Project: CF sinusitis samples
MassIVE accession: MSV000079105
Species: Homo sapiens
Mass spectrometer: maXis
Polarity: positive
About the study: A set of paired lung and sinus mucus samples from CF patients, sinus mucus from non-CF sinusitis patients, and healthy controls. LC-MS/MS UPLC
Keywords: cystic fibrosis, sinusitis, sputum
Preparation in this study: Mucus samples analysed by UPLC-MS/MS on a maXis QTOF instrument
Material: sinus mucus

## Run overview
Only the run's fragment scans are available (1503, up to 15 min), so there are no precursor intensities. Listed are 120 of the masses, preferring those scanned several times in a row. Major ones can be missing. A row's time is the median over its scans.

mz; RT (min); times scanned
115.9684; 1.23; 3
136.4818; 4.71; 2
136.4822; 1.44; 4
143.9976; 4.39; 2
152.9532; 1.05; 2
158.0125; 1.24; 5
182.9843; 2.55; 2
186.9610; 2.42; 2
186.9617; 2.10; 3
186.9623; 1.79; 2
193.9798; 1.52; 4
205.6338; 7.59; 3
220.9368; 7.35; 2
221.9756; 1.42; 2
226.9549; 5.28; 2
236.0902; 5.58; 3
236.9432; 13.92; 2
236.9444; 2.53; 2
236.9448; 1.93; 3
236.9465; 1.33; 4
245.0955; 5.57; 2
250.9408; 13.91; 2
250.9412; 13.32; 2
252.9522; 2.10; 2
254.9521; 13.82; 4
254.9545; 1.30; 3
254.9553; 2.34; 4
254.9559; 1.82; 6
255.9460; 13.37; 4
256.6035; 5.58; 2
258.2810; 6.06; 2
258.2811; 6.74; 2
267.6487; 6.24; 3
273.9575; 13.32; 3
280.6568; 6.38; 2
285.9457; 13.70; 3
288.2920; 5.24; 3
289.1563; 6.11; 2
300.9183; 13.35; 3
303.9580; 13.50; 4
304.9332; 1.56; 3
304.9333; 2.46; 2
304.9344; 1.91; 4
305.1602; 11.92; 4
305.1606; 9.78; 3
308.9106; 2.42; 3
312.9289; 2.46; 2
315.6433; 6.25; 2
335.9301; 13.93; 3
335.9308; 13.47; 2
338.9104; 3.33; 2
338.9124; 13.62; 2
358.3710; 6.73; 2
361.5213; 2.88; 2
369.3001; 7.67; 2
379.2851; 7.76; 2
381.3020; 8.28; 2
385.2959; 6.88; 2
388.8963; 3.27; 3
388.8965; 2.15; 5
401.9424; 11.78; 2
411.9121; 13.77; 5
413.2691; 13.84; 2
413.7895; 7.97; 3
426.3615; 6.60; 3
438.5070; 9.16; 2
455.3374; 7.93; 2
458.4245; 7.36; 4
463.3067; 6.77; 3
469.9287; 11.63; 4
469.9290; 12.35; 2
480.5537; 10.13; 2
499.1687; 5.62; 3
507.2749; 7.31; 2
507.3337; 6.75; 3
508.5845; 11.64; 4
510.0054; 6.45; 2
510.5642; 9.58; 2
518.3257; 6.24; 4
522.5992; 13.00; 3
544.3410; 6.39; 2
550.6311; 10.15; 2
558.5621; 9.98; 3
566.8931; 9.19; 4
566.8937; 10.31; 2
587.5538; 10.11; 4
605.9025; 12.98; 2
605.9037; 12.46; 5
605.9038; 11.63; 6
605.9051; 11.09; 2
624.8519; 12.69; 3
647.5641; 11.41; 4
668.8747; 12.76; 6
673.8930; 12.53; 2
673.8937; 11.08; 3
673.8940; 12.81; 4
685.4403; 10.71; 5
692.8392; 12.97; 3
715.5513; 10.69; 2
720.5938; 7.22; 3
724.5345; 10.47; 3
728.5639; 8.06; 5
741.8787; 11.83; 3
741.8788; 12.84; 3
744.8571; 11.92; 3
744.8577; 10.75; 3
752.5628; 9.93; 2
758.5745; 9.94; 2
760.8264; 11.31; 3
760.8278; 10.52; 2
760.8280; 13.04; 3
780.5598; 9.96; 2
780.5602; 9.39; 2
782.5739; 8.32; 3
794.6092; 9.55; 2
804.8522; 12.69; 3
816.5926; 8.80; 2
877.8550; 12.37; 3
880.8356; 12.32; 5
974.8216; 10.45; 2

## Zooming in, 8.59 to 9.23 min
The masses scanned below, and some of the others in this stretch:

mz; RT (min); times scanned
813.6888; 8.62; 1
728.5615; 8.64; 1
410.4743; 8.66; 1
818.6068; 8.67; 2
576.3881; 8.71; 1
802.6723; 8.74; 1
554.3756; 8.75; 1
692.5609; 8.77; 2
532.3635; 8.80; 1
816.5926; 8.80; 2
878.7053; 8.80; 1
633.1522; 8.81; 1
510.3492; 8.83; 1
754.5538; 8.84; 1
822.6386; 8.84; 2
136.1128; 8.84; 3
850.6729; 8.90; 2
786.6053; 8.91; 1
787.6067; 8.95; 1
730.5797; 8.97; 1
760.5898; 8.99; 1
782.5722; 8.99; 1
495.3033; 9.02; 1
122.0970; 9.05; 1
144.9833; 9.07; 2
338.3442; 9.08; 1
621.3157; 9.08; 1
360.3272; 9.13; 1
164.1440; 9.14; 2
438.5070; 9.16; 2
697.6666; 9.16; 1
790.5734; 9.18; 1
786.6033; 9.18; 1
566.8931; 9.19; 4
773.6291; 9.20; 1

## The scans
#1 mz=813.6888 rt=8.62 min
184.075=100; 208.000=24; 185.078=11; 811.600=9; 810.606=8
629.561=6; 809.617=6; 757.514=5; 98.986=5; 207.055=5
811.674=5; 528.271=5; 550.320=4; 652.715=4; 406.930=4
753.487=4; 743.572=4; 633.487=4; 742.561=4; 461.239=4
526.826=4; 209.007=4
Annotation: C47H94N2O6P+; most likely C47H93N2O6P as [M+H]+. No structure assigned. Likely class: Sphingolipids.
Peak assignments: m/z 184.075 C5H15NO4P+; m/z 207.055 C6H12N2O4P+

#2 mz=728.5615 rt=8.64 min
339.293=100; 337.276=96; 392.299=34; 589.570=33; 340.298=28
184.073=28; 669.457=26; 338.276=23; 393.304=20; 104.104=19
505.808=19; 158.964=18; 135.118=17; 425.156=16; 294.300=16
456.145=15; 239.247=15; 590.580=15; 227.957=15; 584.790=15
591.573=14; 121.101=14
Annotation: Tentative composition C41H79NO7P+. A better scan would help confirm this.

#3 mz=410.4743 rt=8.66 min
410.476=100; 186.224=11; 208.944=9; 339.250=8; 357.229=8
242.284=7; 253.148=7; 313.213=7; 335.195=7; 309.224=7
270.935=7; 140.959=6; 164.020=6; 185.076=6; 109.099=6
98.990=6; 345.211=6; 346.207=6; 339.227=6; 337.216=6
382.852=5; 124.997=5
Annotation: Tentative composition C28H60N+.

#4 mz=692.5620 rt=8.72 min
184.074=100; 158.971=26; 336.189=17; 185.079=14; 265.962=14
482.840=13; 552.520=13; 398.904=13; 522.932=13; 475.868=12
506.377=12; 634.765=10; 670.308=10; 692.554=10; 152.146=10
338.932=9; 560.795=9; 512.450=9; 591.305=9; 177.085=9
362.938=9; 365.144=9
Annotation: [M+H]+ of PC O-30:0, C38H78NO7P (rule-based lipid annotation). Only the total of carbons and double bonds is known.
Peak assignments: m/z 184.074 C5H15NO4P+; m/z 692.554 C38H79NO7P+ (precursor)

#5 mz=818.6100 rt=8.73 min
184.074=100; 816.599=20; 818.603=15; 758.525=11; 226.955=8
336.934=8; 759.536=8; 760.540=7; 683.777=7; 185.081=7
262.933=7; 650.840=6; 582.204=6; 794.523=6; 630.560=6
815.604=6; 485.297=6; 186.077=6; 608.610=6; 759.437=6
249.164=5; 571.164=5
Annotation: A weak lead: PC O-40:7, C48H84NO7P, [M+H]+.
Peak assignments: m/z 184.074 C5H15NO4P+; m/z 249.164 C19H21+; m/z 630.560 C37H77NO4P+; m/z 758.525 C45H75O7P+•; m/z 759.536 C45H76O7P+ loss of C3H9N; m/z 818.603 C48H85NO7P+ (precursor)

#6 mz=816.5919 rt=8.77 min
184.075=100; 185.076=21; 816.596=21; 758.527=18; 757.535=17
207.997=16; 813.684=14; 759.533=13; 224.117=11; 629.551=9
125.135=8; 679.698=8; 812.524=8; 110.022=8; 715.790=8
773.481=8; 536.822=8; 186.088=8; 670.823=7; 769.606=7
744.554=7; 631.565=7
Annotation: Level 3: PC O-40:8 | C48H82NO7P | [M+H]+. Sum composition; the individual chains are not resolved.
Peak assignments: m/z 184.075 C5H15NO4P+; m/z 629.551 C41H73O4+; m/z 744.554 C48H75NO3P+; m/z 758.527 C45H75O7P+•; m/z 759.533 C45H76O7P+ loss of C3H7N; m/z 816.596 C48H83NO7P+ (precursor)

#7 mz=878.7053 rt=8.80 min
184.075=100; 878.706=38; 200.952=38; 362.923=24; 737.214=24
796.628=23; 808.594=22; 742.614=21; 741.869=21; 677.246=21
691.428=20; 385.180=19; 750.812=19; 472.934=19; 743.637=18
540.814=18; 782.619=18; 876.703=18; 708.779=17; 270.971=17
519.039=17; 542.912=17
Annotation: Level 3: PC O-44:5 | C52H96NO7P | [M+H]+.
Peak assignments: m/z 184.075 C5H15NO4P+; m/z 782.619 C46H87O7P+•; m/z 796.628 C46H87NO7P+ loss of C6H10; m/z 878.706 C52H97NO7P+ (precursor)

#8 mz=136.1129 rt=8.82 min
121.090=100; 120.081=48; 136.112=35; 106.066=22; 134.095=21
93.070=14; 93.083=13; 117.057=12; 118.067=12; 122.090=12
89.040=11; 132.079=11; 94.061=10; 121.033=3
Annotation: Composition C9H14N+; not identified further. A better scan would help confirm this.
Peak assignments: m/z 93.070 C7H9+ loss of C2H5N; m/z 106.066 C7H8N+ loss of C2H6; m/z 120.081 C8H10N+ loss of CH4; m/z 121.090 C8H11N+•; m/z 136.112 C9H14N+ (precursor)

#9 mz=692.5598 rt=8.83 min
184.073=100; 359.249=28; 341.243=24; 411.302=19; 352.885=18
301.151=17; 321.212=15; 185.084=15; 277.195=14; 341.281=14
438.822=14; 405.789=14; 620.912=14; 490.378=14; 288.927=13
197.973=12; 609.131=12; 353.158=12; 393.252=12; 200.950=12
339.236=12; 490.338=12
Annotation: Tentative composition C38H79NO7P+. A better scan would help confirm this.

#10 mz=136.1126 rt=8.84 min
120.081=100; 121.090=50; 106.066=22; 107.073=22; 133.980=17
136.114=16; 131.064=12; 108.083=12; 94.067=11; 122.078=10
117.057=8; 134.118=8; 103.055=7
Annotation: Composition C9H14N+; not identified further.
Peak assignments: m/z 106.066 C7H8N+ loss of C2H6; m/z 107.073 C7H9N+•; m/z 120.081 C8H10N+ loss of CH4; m/z 136.114 C9H14N+ (precursor)

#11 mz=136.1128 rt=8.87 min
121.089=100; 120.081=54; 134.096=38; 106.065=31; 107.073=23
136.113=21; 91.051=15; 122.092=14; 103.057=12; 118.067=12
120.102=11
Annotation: Composition C9H14N+; not identified further. Likely class: Pyridines and derivatives.
Peak assignments: m/z 106.065 C7H8N+ loss of C2H6; m/z 107.073 C7H9N+•; m/z 120.081 C8H10N+ loss of CH4; m/z 121.089 C8H11N+•; m/z 136.113 C9H14N+ (precursor)

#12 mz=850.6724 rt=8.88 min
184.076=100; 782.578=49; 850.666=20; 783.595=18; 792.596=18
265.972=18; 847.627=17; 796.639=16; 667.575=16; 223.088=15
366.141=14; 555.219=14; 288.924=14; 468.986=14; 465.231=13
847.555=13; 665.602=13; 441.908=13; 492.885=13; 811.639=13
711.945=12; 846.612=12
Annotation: Tentative composition C50H93NO7P+. A better scan would help confirm this.

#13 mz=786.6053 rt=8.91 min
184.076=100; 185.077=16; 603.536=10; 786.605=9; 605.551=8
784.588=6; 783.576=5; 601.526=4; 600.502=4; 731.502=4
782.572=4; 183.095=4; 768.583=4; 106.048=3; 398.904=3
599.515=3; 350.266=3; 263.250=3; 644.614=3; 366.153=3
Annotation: Composition C44H85NO8P+; not identified further. Likely class: Glycerophospholipids.
Peak assignments: m/z 184.076 C12H10NO+; m/z 603.536 C39H71O4+; m/z 605.551 C39H73O4+; m/z 786.605 C44H85NO8P+ (precursor)

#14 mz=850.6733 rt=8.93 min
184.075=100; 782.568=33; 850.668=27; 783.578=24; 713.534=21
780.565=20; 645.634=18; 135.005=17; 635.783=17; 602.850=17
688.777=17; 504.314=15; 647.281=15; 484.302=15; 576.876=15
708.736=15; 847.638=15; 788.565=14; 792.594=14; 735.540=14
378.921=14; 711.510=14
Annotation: ether phosphatidylcholine; PC O-42:5; C50H92NO7P; [M+H]+.
Peak assignments: m/z 735.540 C43H76O7P+; m/z 792.594 C46H83NO7P+ loss of C4H10; m/z 850.668 C50H93NO7P+ (precursor)

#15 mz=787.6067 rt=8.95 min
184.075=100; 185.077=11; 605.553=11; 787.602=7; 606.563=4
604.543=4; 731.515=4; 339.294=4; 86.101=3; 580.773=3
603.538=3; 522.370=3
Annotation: Tentative composition C44H85NO8P+. What was isolated is the M+1 isotope of that ion.

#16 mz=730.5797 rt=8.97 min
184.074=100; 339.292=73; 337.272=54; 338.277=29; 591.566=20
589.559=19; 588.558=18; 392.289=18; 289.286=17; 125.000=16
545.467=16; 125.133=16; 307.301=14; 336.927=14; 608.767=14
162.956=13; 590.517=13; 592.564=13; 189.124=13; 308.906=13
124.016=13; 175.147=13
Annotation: Tentative composition C41H81NO7P+.

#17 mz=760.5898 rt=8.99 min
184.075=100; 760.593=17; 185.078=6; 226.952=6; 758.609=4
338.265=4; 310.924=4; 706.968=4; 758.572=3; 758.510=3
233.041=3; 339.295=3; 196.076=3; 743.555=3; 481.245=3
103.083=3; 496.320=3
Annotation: Lipid: PC 34:1 (C42H82NO8P, [M+H]+). Sum composition; the individual chains are not resolved.
Peak assignments: m/z 184.075 C5H15NO4P+; m/z 760.593 C42H83NO8P+ (precursor)

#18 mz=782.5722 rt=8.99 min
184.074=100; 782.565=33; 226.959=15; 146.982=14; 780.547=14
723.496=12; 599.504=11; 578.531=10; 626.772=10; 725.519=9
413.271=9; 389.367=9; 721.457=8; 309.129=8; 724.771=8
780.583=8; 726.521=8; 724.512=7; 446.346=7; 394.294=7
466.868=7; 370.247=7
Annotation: Comes out with scan 17, and together they fit one molecule, C42H82NO8P, as [M+H]+ there and [M+Na]+ here. So this ion is probably C42H82NNaO8P+.
Peak assignments: m/z 146.982 C2H5NaO4P+; m/z 394.294 C21H41NNaO4+; m/z 413.271 C26H37O4+; m/z 723.496 C39H73NaO8P+ loss of C3H9N; m/z 782.565 C42H82NNaO8P+ (precursor)

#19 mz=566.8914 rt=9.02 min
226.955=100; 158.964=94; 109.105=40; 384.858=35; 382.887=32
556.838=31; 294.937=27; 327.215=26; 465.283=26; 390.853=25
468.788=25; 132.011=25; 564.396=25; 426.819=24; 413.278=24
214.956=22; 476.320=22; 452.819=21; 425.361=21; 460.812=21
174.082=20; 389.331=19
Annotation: Likely salt cluster ion.

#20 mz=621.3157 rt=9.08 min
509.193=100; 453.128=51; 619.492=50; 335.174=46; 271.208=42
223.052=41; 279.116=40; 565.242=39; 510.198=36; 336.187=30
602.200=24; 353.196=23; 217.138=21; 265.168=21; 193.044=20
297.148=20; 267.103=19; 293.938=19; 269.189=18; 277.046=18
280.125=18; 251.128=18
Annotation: Composition C33H51O7P2+; not identified further. A better scan would help confirm this.

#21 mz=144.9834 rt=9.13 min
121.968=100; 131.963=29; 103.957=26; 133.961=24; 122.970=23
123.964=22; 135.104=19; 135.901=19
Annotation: Likely inorganic or metal-containing ion. A better scan would help confirm this.

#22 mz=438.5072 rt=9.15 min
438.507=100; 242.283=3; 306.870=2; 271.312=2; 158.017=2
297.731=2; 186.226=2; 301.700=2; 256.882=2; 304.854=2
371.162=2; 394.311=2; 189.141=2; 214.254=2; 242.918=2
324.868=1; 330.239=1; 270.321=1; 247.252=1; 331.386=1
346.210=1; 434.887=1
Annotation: Tentative composition C30H64N+. A better scan would help confirm this.

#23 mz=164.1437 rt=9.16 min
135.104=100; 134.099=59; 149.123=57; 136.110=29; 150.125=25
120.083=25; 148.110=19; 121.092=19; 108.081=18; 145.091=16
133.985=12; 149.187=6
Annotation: Tentative composition C11H18N+. A better scan would help confirm this. Much of the strong signal is not assigned to this ion.

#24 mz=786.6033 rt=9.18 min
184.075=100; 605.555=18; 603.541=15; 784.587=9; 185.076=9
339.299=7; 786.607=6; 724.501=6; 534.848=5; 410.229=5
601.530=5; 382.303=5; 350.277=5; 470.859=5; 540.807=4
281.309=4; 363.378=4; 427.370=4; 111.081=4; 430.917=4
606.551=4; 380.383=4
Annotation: Tentative composition C44H85NO8P+.
Peak assignments: m/z 111.081 C7H11O+; m/z 184.075 C5H15NO4P+; m/z 605.555 C39H73O4+; m/z 606.551 C38H72NO4+; m/z 786.607 C44H85NO8P+ (precursor)

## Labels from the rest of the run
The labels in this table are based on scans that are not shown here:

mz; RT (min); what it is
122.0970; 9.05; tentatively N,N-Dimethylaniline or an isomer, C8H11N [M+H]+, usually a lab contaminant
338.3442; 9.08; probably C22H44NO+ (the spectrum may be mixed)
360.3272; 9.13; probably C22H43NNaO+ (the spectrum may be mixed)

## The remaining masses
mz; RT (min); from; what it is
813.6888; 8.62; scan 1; probably C47H93N2O6P [M+H]+
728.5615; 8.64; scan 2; tentatively C41H79NO7P+
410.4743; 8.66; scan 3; tentatively C28H60N+
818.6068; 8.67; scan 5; tentatively PC O-40:7, C48H84NO7P [M+H]+
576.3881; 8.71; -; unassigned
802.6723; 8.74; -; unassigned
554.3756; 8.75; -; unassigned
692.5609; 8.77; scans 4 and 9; PC O-30:0, C38H78NO7P [M+H]+
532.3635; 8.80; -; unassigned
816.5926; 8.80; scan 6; PC O-40:8, C48H82NO7P [M+H]+
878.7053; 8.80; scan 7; PC O-44:5, C52H96NO7P [M+H]+
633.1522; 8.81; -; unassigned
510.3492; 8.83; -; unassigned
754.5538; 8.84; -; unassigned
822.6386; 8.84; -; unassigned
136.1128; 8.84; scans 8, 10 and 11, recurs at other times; probably C9H14N+ (perhaps background, or a peak's tail)
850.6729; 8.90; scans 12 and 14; PC O-42:5, C50H92NO7P [M+H]+
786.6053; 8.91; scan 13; C44H85NO8P+
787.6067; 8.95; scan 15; perhaps an isotope peak of C44H85NO8P+
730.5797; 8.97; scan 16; tentatively C41H81NO7P+
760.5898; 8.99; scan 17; PC 34:1, C42H82NO8P [M+H]+
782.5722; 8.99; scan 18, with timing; probably [M+Na]+ of the molecule that gives 760.5898 (PC 34:1)
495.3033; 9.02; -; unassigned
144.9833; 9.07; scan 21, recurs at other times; probably an inorganic or metal-containing ion (perhaps background, or a peak's tail)
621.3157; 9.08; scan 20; probably C33H51O7P2+
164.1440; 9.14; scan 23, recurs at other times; tentatively C11H18N+ (the spectrum may be mixed) (perhaps background, or a peak's tail)
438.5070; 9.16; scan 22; tentatively C30H64N+
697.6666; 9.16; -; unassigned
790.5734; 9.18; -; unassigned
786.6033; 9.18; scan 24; tentatively C44H85NO8P+
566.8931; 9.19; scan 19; probably a salt cluster ion
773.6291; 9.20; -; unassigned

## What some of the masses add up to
- At 8.99 min, 2 masses probably come from one molecule, PC 34:1 (C42H82NO8P): 760.5898 [M+H]+ and 782.5722 [M+Na]+.